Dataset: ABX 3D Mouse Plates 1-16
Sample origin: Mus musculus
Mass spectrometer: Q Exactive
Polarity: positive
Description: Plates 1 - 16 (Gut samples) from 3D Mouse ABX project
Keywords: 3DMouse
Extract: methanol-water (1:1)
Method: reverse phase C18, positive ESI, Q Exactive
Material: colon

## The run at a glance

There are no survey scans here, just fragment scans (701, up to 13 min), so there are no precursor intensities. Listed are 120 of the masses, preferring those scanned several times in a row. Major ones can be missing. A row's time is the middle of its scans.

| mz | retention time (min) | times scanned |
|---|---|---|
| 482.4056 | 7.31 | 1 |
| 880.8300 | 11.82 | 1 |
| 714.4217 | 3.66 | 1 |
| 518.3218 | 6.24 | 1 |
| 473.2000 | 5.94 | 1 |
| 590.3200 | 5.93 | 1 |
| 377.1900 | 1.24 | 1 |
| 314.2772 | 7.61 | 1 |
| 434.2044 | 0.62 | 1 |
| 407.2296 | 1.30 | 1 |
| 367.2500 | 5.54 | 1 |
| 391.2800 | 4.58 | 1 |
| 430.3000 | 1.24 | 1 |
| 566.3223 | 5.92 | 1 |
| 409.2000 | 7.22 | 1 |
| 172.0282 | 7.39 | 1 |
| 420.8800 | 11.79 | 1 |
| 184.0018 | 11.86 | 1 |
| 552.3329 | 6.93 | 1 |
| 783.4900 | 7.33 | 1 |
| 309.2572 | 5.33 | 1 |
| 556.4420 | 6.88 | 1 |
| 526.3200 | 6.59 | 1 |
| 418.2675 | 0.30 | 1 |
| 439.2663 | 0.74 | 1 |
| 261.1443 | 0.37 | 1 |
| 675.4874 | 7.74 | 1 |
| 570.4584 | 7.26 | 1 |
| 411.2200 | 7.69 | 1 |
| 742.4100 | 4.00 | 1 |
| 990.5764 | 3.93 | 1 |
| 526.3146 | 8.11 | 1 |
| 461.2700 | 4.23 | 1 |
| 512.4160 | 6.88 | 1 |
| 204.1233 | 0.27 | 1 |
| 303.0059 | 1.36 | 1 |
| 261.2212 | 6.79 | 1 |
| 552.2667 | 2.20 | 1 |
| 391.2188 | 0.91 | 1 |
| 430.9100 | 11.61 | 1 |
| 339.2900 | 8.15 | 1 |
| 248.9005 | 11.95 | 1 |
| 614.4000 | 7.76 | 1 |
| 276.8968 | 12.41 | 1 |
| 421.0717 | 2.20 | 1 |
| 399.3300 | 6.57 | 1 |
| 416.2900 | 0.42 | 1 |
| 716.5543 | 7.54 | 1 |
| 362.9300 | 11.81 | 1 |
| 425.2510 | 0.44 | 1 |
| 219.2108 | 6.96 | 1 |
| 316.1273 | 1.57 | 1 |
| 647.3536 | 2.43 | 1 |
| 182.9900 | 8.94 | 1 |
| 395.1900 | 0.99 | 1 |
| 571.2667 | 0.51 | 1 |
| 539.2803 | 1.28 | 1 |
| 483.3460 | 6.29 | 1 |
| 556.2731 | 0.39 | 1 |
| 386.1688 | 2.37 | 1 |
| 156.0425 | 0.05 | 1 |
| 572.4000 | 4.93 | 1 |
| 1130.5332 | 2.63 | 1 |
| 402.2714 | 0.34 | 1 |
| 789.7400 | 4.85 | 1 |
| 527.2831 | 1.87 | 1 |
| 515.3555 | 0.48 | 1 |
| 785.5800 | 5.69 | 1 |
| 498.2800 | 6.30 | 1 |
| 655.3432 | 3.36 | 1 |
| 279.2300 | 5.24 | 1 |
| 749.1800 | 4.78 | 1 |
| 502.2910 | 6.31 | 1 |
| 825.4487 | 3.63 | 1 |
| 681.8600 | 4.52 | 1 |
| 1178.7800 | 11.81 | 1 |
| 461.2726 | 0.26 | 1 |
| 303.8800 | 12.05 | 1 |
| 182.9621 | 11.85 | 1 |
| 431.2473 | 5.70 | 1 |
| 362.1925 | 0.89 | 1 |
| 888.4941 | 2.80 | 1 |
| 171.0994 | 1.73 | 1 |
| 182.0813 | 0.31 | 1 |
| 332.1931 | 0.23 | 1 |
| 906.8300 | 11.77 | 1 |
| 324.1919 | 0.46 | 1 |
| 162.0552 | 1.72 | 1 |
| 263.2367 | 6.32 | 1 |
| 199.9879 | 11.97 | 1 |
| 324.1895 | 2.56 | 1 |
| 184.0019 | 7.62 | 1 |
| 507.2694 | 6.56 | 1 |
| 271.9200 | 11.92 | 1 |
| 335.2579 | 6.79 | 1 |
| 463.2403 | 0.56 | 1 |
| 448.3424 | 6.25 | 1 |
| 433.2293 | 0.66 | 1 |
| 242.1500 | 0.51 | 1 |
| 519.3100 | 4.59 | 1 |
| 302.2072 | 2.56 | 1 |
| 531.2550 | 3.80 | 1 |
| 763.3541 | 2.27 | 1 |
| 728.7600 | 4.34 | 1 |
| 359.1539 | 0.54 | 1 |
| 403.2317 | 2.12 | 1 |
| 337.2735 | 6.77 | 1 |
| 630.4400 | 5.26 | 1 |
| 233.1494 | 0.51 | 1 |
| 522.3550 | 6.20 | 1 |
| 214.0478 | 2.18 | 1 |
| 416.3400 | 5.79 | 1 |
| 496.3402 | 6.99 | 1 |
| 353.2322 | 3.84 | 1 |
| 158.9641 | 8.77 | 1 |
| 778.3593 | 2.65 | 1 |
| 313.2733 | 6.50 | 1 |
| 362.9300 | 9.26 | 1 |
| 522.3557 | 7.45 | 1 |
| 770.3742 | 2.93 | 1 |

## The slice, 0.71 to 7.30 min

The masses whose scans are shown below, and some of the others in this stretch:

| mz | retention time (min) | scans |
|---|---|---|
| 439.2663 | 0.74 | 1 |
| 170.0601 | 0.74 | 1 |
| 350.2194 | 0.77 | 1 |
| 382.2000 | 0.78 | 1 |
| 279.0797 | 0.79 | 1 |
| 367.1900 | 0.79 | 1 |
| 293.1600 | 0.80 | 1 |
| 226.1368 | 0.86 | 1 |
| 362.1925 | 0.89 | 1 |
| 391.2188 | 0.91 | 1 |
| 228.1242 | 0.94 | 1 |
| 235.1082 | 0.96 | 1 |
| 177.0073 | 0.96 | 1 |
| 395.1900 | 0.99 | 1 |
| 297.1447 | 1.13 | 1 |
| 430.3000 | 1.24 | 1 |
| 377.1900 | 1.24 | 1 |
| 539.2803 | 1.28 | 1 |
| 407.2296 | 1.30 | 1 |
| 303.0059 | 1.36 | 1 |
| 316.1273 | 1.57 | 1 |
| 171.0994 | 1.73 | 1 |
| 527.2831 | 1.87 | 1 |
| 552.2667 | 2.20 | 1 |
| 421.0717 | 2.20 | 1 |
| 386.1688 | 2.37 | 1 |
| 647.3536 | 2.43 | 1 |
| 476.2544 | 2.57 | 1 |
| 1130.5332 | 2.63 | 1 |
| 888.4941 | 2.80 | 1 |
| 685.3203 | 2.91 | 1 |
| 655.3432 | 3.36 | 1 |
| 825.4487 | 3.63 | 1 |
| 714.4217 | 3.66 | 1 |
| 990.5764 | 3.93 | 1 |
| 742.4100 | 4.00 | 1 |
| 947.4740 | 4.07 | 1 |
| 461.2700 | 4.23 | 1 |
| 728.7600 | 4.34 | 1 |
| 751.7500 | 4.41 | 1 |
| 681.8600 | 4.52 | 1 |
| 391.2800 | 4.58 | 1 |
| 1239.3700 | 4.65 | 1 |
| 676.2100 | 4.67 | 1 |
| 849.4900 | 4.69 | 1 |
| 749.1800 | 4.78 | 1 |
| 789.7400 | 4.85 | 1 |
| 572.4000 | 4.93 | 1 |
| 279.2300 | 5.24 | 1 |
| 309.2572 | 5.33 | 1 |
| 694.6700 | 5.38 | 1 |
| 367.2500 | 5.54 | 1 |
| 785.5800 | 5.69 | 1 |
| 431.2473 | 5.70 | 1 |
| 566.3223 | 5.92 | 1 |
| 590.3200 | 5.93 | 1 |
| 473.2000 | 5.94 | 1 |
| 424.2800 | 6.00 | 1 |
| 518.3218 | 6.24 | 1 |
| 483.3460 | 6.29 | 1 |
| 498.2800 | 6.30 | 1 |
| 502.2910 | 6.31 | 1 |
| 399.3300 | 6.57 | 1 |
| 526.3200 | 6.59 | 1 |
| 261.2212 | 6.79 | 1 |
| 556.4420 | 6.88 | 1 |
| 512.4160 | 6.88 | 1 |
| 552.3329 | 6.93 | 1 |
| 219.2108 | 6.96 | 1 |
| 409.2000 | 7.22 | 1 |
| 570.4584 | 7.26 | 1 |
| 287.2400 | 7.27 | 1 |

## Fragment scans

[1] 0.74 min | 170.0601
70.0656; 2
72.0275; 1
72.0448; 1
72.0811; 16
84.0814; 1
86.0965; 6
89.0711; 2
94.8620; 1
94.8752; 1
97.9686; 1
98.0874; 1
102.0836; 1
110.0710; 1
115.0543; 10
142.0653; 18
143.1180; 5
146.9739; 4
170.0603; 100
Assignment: The ion is C11H8NO+.

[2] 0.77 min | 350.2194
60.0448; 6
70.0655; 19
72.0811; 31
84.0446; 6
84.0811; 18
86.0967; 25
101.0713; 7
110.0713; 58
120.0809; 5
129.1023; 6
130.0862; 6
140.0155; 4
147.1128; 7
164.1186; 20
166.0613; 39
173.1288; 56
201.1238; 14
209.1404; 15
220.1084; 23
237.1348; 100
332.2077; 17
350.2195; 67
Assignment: Ion formula probably C17H28N5O3+. (p = 0.74).
Peaks: 60.0448 C2H6NO+; 70.0655 C4H8N+; 72.0811 C4H10N+; 84.0446 C4H6NO+; 84.0811 C5H10N+; 86.0967 C5H12N+; 101.0713 C4H9N2O+; 110.0713 C5H8N3+; 120.0809 C8H10N+; 129.1023 C6H13N2O+; 130.0862 C6H12NO2+; 147.1128 C6H15N2O2+; 164.1186 C9H14N3+ (loss of C8H14N2O3); 166.0613 C7H8N3O2+ (loss of C10H20N2O); 173.1288 C8H17N2O2+ (loss of C9H11N3O); 201.1238 C9H17N2O3+ (loss of C8H11N3); 209.1404 C10H17N4O+ (loss of C7H11NO2); 220.1084 C11H14N3O2+ (loss of C6H14N2O); 237.1348 C11H17N4O2+ (loss of C6H11NO); 332.2077 C17H26N5O2+ (loss of H2O); 350.2195 C17H28N5O3+ (precursor)

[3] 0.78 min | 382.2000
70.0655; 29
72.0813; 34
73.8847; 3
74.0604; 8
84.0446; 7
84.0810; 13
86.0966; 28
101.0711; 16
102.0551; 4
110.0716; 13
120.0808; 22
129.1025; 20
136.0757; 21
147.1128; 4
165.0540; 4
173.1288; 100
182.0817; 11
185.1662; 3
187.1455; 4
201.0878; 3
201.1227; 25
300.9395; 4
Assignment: Fragments with one fitting formula: 173.1288 C8H17N2O2+, 136.0757 C8H10NO+, 129.1025 C6H13N2O+, 120.0808 C8H10N+, 110.0716 C5H8N3+, 101.0711 C4H9N2O+, 86.0966 C5H12N+, 84.0810 C5H10N+, 84.0446 C4H6NO+, 74.0604 C3H8NO+, 72.0813 C4H10N+, 70.0655 C4H8N+. Possible markers: 136.0757 (tyrosine immonium), 120.0808 (phenylalanine immonium), 86.0966 (leucine or isoleucine immonium).

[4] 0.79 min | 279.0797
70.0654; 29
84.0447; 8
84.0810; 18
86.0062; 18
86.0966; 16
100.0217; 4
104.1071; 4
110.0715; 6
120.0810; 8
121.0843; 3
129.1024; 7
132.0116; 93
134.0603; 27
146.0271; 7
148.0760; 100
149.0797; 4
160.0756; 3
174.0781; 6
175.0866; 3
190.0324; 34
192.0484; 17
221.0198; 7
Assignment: Tentatively O=C(O)C1CSC(Cc2c[nH]c3ccc(O)cc23)N1 (C13H14N2O3S, [M+H]+). (p = 0.68).
Peaks: 70.0654 C4H8N+; 84.0447 C4H6NO+ (loss of C9H9NO2S); 84.0810 C5H10N+ (loss of C8H5NO3S); 86.0062 C3H4NS+ (loss of C10H11NO3); 100.0217 C4H6NS+ (loss of C9H9NO3); 120.0810 C8H10N+ (loss of C5H5NO3S); 132.0116 C4H6NO2S+ (loss of C9H9NO); 134.0603 C8H8NO+ (loss of C5H7NO2S); 146.0271 C5H8NO2S+ (loss of C8H7NO); 148.0760 C9H10NO+ (loss of C4H5NO2S); 190.0324 C10H8NOS+ (loss of C3H7NO2); 192.0484 C10H10NOS+ (loss of C3H5NO2)
Possible structures for C13H14N2O3S [M+H]+ (probability): O=C(O)C1CSC(Cc2c[nH]c3ccc(O)cc23)N1 0.68; other 0.32

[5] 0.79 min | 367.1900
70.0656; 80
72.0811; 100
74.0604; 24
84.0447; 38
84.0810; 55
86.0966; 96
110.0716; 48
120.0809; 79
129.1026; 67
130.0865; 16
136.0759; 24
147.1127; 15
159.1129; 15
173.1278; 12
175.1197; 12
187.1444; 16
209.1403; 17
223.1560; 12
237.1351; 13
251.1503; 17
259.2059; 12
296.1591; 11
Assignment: Fragments with one fitting formula: 159.1129 C7H15N2O2+, 147.1127 C6H15N2O2+, 136.0759 C8H10NO+, 130.0865 C6H12NO2+, 129.1026 C6H13N2O+, 120.0809 C8H10N+, 110.0716 C5H8N3+, 86.0966 C5H12N+, 84.0810 C5H10N+, 84.0447 C4H6NO+, 74.0604 C3H8NO+, 72.0811 C4H10N+, 70.0656 C4H8N+. Possible markers: 136.0759 (tyrosine immonium), 120.0809 (phenylalanine immonium), 110.0716 (histidine immonium). Formula candidates: C18H28ClN4O2+, score 0.22.

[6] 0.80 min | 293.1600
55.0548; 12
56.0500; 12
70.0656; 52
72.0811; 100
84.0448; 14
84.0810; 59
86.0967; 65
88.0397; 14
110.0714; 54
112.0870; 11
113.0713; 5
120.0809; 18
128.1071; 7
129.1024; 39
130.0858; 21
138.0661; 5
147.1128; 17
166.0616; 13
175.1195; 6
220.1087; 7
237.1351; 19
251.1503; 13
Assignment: Precursor loses C2H2O to 251.1503. Fragments with one fitting formula: 147.1128 C6H15N2O2+, 138.0661 C6H8N3O+, 129.1024 C6H13N2O+, 128.1071 C7H14NO+, 120.0809 C8H10N+, 113.0713 C5H9N2O+, 112.0870 C5H10N3+, 110.0714 C5H8N3+, 88.0397 C3H6NO2+, 86.0967 C5H12N+, 84.0810 C5H10N+, 84.0448 C4H6NO+, 72.0811 C4H10N+, 70.0656 C4H8N+, 56.0500 C3H6N+, 55.0548 C4H7+. Possible markers: 120.0809 (phenylalanine immonium), 110.0714 (histidine immonium), 86.0967 (leucine or isoleucine immonium).

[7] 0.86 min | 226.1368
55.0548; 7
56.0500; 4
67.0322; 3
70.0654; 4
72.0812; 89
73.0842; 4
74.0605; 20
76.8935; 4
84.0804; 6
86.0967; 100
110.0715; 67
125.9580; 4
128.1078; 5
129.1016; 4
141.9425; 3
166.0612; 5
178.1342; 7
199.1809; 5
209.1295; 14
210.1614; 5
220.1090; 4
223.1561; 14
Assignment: Fragments with one fitting formula: 110.0715 C5H8N3+, 86.0967 C5H12N+, 84.0804 C5H10N+, 72.0812 C4H10N+, 55.0548 C4H7+. Possible markers: 110.0715 (histidine immonium), 86.0967 (leucine or isoleucine immonium).

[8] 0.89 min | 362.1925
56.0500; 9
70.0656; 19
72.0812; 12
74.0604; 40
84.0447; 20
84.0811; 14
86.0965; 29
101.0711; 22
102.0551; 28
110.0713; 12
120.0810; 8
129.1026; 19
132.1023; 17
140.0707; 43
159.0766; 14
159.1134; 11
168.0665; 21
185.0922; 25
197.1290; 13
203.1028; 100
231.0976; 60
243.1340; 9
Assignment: Ion C15H28N3O7+, likely [M+H]+ of C15H27N3O7; structure open. (p = 0.98). Class: Polypeptides.
Peaks: 56.0500 C3H6N+; 70.0656 C4H8N+; 72.0812 C4H10N+; 74.0604 C3H8NO+; 84.0447 C4H6NO+; 84.0811 C5H10N+; 86.0965 C5H12N+; 101.0711 C4H9N2O+; 102.0551 C4H8NO2+; 110.0713 C5H8N3+; 120.0810 C8H10N+; 129.1026 C6H13N2O+; 132.1023 C6H14NO2+; 140.0707 C7H10NO2+; 159.0766 C6H11N2O3+; 159.1134 C7H15N2O2+; 168.0665 C8H10NO3+ (loss of C7H18N2O4); 185.0922 C8H13N2O3+ (loss of C7H15NO4); 197.1290 C10H17N2O2+ (loss of C5H11NO5); 203.1028 C8H15N2O4+ (loss of C7H13NO3); 231.0976 C9H15N2O5+ (loss of C6H13NO2); 243.1340 C11H19N2O4+ (loss of C4H9NO3)
Possible structures for C15H27N3O7 [M+H]+ (probability): Thr-Glu-Leu, CC(C)CC(NC(=O)C(CCC(=O)O)NC(=O)C(N)C(C)O)C(=O)O 0.25; Thr-Glu-Ile, CCC(C)C(NC(=O)C(CCC(=O)O)NC(=O)C(N)C(C)O)C(=O)O 0.09; other 0.66

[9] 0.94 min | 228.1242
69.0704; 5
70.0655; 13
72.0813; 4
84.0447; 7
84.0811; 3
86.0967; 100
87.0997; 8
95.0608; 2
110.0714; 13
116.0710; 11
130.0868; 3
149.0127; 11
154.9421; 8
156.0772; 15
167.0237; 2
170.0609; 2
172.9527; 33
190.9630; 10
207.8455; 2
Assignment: Fragments with one fitting formula: 156.0772 C6H10N3O2+, 116.0710 C5H10NO2+, 86.0967 C5H12N+, 84.0447 C4H6NO+, 70.0655 C4H8N+. Possible markers: 86.0967 (leucine or isoleucine immonium).

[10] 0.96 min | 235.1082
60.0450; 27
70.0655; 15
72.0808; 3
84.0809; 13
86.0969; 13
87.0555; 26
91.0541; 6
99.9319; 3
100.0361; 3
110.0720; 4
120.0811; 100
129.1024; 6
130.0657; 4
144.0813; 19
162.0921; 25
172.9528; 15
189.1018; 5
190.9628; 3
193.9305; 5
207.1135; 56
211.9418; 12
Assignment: Tentatively CYCLO(-PHE-SER), O=C1NC(Cc2ccccc2)C(=O)NC1CO or a related isomer (C12H14N2O3, [M+H]+). (p = 0.60). Class: Carboxylic acids and derivatives.
Peaks: 60.0450 C2H6NO+ (loss of C10H9NO2); 70.0655 C4H8N+ (loss of C8H7NO3); 84.0809 C5H10N+ (loss of C7H5NO3); 87.0555 C3H7N2O+ (loss of C9H8O2); 91.0541 C7H7+ (loss of C5H8N2O3); 120.0811 C8H10N+ (loss of C4H5NO3); 130.0657 C9H8N+ (loss of C3H7NO3); 144.0813 C10H10N+ (loss of C2H5NO3); 162.0921 C10H12NO+ (loss of C2H3NO2); 189.1018 C11H13N2O+ (loss of CH2O2); 207.1135 C11H15N2O2+ (loss of CO)

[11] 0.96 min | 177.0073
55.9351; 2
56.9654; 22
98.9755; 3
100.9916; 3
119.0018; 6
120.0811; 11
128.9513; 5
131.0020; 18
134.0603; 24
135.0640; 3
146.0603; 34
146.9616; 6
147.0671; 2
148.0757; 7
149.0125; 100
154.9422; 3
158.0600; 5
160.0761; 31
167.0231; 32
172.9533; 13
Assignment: Likely metal adduct ion. (p = 0.88)

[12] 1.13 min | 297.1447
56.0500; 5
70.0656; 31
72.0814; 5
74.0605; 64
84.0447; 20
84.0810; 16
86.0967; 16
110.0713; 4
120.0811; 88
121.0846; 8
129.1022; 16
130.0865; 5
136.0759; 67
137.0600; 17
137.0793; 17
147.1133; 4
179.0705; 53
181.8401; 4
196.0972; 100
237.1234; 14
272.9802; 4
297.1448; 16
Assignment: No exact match. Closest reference: H-Thr-Phe-OH, CC(O)C(N)C(=O)NC(Cc1ccccc1)C(=O)O ([M+H]+ 267.1339), shifted by +30.0106 (+CH2O). Likely C14H20N2O5, observed as [M+H]+. Treat the relationship as a lead only.
Peaks: 56.0500 C3H6N+; 70.0656 C4H8N+; 72.0814 C4H10N+; 74.0605 C3H8NO+; 84.0447 C4H6NO+; 84.0810 C5H10N+; 86.0967 C5H12N+; 120.0811 C8H10N+ (loss of C6H11NO5); 129.1022 C6H13N2O+ (loss of C8H8O4); 130.0865 C6H12NO2+ (loss of C8H9NO3); 136.0759 C8H10NO+ (loss of C6H11NO4); 137.0600 C8H9O2+ (loss of C6H12N2O3); 147.1133 C6H15N2O2+ (loss of C8H6O3); 179.0705 C10H11O3+ (loss of C4H10N2O2); 196.0972 C10H14NO3+ (loss of C4H7NO2); 297.1448 C14H21N2O5+ (precursor)

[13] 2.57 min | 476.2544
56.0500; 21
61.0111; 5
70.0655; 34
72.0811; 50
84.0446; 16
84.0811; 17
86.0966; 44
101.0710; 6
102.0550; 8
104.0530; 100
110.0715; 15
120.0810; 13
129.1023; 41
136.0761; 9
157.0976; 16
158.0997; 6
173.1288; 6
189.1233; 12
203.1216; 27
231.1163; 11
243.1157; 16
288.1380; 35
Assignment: Ion C20H38N5O6S+, likely [M+H]+ of C20H37N5O6S; structure open. (p = 0.96).
Peaks: 56.0500 C3H6N+; 61.0111 C2H5S+; 70.0655 C4H8N+; 72.0811 C4H10N+; 84.0446 C4H6NO+; 84.0811 C5H10N+; 86.0966 C5H12N+; 101.0710 C4H9N2O+; 102.0550 C4H8NO2+; 104.0530 C4H10NS+; 110.0715 C5H8N3+; 120.0810 C8H10N+; 129.1023 C6H13N2O+; 136.0761 C8H10NO+; 157.0976 C7H13N2O2+; 173.1288 C8H17N2O2+; 189.1233 C8H17N2O3+; 203.1216 C9H19N2OS+; 288.1380 C12H22N3O3S+ (loss of C8H16N2O3)

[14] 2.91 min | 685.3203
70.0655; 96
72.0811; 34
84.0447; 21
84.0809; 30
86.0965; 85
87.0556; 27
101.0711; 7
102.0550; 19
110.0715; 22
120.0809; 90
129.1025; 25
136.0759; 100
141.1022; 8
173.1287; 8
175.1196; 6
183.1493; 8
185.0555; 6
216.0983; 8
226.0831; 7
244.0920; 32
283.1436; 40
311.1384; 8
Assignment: Ion C33H45N6O10+, likely [M+H]+ of C33H44N6O10; structure open. (p = 0.93).
Peaks: 70.0655 C4H8N+; 72.0811 C4H10N+; 84.0447 C4H6NO+; 84.0809 C5H10N+; 86.0965 C5H12N+; 87.0556 C3H7N2O+; 101.0711 C4H9N2O+; 102.0550 C4H8NO2+; 110.0715 C5H8N3+; 120.0809 C8H10N+; 129.1025 C6H13N2O+; 136.0759 C8H10NO+; 141.1022 C7H13N2O+; 173.1287 C8H17N2O2+; 175.1196 C6H15N4O2+; 183.1493 C10H19N2O+; 185.0555 C7H9N2O4+; 216.0983 C8H14N3O4+; 226.0831 C9H12N3O4+; 244.0920 C7H12N6O4+•

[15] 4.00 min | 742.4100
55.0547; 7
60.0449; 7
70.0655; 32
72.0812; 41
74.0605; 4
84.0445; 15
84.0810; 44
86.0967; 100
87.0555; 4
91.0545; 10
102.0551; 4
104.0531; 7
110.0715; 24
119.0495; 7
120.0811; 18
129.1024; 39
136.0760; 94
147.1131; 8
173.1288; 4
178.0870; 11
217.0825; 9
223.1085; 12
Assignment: Formula candidates: C34H61N3NaO13+, score 0.71. The first would be C34H61N3O13 as [M+Na]+. Assuming C34H61N3NaO13+: peaks explained: 223.1085 C11H15N2O3+, 217.0825 C8H13N2O5+, 178.0870 C10H12NO2+, 173.1288 C8H17N2O2+, 147.1131 C6H15N2O2+, 136.0760 C8H10NO+, 129.1024 C6H13N2O+, 120.0811 C8H10N+, 119.0495 C8H7O+, 110.0715 C5H8N3+, 102.0551 C4H8NO2+, 91.0545 C7H7+, 87.0555 C3H7N2O+, 86.0967 C5H12N+, 84.0810 C5H10N+, 84.0445 C4H6NO+, 72.0812 C4H10N+, 70.0655 C4H8N+, 60.0449 C2H6NO+, 55.0547 C4H7+.

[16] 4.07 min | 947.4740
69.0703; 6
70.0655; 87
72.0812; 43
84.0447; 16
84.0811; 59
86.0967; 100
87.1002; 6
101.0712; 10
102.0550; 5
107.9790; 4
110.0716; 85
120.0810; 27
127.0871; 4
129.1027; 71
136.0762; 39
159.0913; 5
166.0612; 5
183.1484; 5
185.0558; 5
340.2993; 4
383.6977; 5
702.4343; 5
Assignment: Fragments with one fitting formula: 136.0762 C8H10NO+, 129.1027 C6H13N2O+, 120.0810 C8H10N+, 110.0716 C5H8N3+, 102.0550 C4H8NO2+, 101.0712 C4H9N2O+, 86.0967 C5H12N+, 84.0811 C5H10N+, 84.0447 C4H6NO+, 72.0812 C4H10N+, 70.0655 C4H8N+, 69.0703 C5H9+. Possible markers: 136.0762 (tyrosine immonium), 120.0810 (phenylalanine immonium), 110.0716 (histidine immonium).

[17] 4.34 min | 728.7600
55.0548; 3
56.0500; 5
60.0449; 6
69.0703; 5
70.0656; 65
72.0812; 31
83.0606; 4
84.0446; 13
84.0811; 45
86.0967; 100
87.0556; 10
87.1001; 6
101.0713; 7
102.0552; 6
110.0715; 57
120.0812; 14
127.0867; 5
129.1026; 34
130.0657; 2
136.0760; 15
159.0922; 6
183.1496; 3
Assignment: Fragments with one fitting formula: 159.0922 C10H11N2+, 136.0760 C8H10NO+, 129.1026 C6H13N2O+, 120.0812 C8H10N+, 110.0715 C5H8N3+, 102.0552 C4H8NO2+, 101.0713 C4H9N2O+, 87.0556 C3H7N2O+, 86.0967 C5H12N+, 84.0811 C5H10N+, 84.0446 C4H6NO+, 72.0812 C4H10N+, 70.0656 C4H8N+, 69.0703 C5H9+, 60.0449 C2H6NO+. Possible markers: 110.0715 (histidine immonium), 86.0967 (leucine or isoleucine immonium), 84.0811 (lysine or pipecolate immonium).

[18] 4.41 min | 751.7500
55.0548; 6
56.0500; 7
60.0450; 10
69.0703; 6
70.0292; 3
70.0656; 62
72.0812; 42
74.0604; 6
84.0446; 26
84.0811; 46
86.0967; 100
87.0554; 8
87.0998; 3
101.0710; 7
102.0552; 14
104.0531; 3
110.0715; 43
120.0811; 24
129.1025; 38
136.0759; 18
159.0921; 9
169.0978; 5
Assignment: Fragments with one fitting formula: 159.0921 C10H11N2+, 136.0759 C8H10NO+, 129.1025 C6H13N2O+, 120.0811 C8H10N+, 110.0715 C5H8N3+, 102.0552 C4H8NO2+, 101.0710 C4H9N2O+, 87.0554 C3H7N2O+, 86.0967 C5H12N+, 84.0811 C5H10N+, 84.0446 C4H6NO+, 74.0604 C3H8NO+, 72.0812 C4H10N+, 70.0656 C4H8N+, 69.0703 C5H9+, 60.0450 C2H6NO+, 56.0500 C3H6N+, 55.0548 C4H7+. Possible markers: 136.0759 (tyrosine immonium), 120.0811 (phenylalanine immonium), 110.0715 (histidine immonium).

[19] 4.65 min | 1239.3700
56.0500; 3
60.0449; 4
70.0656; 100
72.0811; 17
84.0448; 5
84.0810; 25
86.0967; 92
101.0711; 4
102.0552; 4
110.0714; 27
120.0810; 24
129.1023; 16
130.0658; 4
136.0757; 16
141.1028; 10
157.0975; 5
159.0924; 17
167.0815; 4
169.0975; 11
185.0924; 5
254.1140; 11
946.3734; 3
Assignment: Fragments with one fitting formula: 169.0975 C8H13N2O2+, 159.0924 C10H11N2+, 141.1028 C7H13N2O+, 136.0757 C8H10NO+, 129.1023 C6H13N2O+, 120.0810 C8H10N+, 110.0714 C5H8N3+, 86.0967 C5H12N+, 84.0810 C5H10N+, 72.0811 C4H10N+, 70.0656 C4H8N+. Possible markers: 159.0924 (tryptophan immonium), 136.0757 (tyrosine immonium), 120.0810 (phenylalanine immonium).

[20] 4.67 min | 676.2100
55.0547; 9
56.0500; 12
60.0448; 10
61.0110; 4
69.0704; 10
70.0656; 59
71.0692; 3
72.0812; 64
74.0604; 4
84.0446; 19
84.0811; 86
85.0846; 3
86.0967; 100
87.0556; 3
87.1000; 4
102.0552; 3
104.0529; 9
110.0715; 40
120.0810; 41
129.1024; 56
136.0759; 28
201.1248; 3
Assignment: Fragments with one fitting formula: 136.0759 C8H10NO+, 129.1024 C6H13N2O+, 120.0810 C8H10N+, 110.0715 C5H8N3+, 86.0967 C5H12N+, 84.0811 C5H10N+, 84.0446 C4H6NO+, 72.0812 C4H10N+, 70.0656 C4H8N+, 69.0704 C5H9+, 60.0448 C2H6NO+, 56.0500 C3H6N+, 55.0547 C4H7+. Possible markers: 136.0759 (tyrosine immonium), 120.0810 (phenylalanine immonium), 110.0715 (histidine immonium).

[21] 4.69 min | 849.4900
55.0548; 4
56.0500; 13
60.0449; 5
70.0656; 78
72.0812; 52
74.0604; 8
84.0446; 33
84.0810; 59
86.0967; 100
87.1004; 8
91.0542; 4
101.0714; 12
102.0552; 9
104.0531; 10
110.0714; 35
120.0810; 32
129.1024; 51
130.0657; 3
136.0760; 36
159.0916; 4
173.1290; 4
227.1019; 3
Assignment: Fragments with one fitting formula: 136.0760 C8H10NO+, 129.1024 C6H13N2O+, 120.0810 C8H10N+, 110.0714 C5H8N3+, 102.0552 C4H8NO2+, 101.0714 C4H9N2O+, 86.0967 C5H12N+, 84.0810 C5H10N+, 84.0446 C4H6NO+, 74.0604 C3H8NO+, 72.0812 C4H10N+, 70.0656 C4H8N+, 56.0500 C3H6N+. Possible markers: 136.0760 (tyrosine immonium), 120.0810 (phenylalanine immonium), 110.0714 (histidine immonium).

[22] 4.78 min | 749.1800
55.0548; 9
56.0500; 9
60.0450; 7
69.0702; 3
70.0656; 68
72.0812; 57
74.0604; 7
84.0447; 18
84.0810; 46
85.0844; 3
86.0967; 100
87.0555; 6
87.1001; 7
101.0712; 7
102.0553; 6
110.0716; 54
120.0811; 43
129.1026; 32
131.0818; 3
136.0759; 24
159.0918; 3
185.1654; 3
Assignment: Fragments with one fitting formula: 136.0759 C8H10NO+, 129.1026 C6H13N2O+, 120.0811 C8H10N+, 110.0716 C5H8N3+, 102.0553 C4H8NO2+, 101.0712 C4H9N2O+, 87.0555 C3H7N2O+, 86.0967 C5H12N+, 84.0810 C5H10N+, 84.0447 C4H6NO+, 74.0604 C3H8NO+, 72.0812 C4H10N+, 70.0656 C4H8N+, 60.0450 C2H6NO+, 56.0500 C3H6N+, 55.0548 C4H7+. Possible markers: 136.0759 (tyrosine immonium), 120.0811 (phenylalanine immonium), 110.0716 (histidine immonium).

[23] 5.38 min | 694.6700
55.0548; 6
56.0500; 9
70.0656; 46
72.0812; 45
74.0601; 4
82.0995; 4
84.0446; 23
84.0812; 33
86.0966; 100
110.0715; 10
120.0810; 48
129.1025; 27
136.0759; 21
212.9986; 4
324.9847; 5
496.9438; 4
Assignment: Formula candidates: C44H88NO4+, score 0.71. Assuming C44H88NO4+: assigned product ions: 136.0759 C8H10NO+, 120.0810 C8H10N+, 86.0966 C5H12N+, 84.0812 C5H10N+, 84.0446 C4H6NO+, 74.0601 C3H8NO+, 72.0812 C4H10N+, 70.0656 C4H8N+, 56.0500 C3H6N+, 55.0548 C4H7+.

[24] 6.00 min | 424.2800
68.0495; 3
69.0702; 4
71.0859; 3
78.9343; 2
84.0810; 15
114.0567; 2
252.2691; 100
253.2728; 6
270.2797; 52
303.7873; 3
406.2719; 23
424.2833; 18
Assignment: Ion C22H38N3O5+; neutral C22H37N3O5, RDBE 6; structure open.
Peaks: 84.0810 C5H10N+; 252.2691 C17H34N+ (loss of C5H4N2O5); 406.2719 C22H36N3O4+ (loss of H2O); 424.2833 C22H38N3O5+ (precursor)

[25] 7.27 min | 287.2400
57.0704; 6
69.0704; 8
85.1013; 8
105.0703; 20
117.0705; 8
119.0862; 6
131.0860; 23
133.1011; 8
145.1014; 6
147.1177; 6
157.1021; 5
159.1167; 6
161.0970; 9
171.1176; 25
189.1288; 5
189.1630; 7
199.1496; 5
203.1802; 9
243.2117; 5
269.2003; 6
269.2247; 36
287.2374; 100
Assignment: Ion formula probably C20H31O+. (p = 0.80).
Peaks: 57.0704 C4H9+; 69.0704 C5H9+; 85.1013 C6H13+; 105.0703 C8H9+ (loss of C12H22O); 117.0705 C9H9+ (loss of C11H22O); 119.0862 C9H11+ (loss of C11H20O); 131.0860 C10H11+ (loss of C10H20O); 133.1011 C10H13+ (loss of C10H18O); 145.1014 C11H13+ (loss of C9H18O); 147.1177 C11H15+ (loss of C9H16O); 157.1021 C12H13+ (loss of C8H18O); 159.1167 C12H15+ (loss of C8H16O); 161.0970 C11H13O+ (loss of C9H18); 171.1176 C13H15+ (loss of C7H16O); 203.1802 C15H23+ (loss of C5H8O); 243.2117 C18H27+ (loss of C2H4O); 287.2374 C20H31O+ (precursor)

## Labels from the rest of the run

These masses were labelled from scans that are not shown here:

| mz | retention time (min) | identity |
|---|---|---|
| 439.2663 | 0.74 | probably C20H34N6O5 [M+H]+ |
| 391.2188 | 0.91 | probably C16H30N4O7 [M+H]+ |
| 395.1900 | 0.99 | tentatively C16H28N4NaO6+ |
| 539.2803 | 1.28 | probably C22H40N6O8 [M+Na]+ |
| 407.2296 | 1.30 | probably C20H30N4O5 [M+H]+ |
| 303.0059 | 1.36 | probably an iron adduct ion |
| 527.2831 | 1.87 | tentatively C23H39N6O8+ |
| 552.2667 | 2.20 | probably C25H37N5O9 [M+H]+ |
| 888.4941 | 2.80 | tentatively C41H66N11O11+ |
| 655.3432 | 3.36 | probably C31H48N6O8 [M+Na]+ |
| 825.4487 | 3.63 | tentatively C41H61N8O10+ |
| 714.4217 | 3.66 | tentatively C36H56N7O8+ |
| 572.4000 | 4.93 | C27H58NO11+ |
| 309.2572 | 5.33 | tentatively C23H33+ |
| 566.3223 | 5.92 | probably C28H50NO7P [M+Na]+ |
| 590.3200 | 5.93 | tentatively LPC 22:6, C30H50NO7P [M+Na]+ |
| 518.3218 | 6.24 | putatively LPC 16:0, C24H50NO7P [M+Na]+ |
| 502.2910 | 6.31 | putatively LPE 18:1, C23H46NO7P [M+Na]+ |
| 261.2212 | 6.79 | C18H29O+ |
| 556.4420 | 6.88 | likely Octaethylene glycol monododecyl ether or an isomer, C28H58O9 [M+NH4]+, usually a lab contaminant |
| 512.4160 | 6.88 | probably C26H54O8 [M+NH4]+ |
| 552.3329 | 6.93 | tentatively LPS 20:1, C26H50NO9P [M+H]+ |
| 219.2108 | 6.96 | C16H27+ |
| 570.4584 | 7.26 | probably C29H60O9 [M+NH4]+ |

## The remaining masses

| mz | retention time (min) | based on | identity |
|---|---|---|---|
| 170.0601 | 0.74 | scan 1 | probably C11H8NO+ |
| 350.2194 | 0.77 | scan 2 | tentatively C17H28N5O3+ |
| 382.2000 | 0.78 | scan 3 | unassigned |
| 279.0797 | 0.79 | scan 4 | tentatively O=C(O)C1CSC(Cc2c[nH]c3ccc(O)cc23)N1, C13H14N2O3S [M+H]+ |
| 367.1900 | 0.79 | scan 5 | unassigned |
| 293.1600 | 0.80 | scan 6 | unassigned |
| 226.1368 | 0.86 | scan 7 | unassigned |
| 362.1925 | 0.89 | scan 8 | probably C15H27N3O7 [M+H]+ |
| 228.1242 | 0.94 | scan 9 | unassigned |
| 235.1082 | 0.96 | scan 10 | tentatively CYCLO(-PHE-SER) or an isomer, C12H14N2O3 [M+H]+ |
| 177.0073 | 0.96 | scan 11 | probably a metal adduct ion |
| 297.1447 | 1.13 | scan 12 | probably C14H20N2O5 [M+H]+ |
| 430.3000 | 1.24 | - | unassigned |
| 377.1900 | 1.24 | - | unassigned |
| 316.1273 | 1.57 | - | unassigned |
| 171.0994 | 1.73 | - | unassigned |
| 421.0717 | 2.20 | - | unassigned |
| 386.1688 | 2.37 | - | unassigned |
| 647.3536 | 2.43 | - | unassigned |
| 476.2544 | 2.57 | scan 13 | probably C20H37N5O6S [M+H]+ |
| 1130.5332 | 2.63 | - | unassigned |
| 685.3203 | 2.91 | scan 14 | probably C33H44N6O10 [M+H]+ |
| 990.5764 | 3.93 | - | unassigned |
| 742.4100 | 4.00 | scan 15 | unassigned |
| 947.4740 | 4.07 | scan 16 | unassigned |
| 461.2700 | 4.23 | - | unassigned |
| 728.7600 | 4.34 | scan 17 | unassigned |
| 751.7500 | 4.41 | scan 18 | unassigned |
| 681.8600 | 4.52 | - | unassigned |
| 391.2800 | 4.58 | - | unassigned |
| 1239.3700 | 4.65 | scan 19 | unassigned |
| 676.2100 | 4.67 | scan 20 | unassigned |
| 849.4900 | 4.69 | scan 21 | unassigned |
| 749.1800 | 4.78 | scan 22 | unassigned |
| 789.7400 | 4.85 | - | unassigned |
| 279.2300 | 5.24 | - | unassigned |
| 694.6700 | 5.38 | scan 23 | unassigned |
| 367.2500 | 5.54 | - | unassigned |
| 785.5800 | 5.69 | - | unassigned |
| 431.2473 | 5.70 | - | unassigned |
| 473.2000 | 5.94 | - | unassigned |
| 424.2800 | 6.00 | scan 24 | C22H38N3O5+ |
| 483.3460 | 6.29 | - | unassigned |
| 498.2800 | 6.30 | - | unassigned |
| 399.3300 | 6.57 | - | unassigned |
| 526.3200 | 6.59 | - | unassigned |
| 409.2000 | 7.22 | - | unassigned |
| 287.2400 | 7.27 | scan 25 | tentatively C20H31O+ |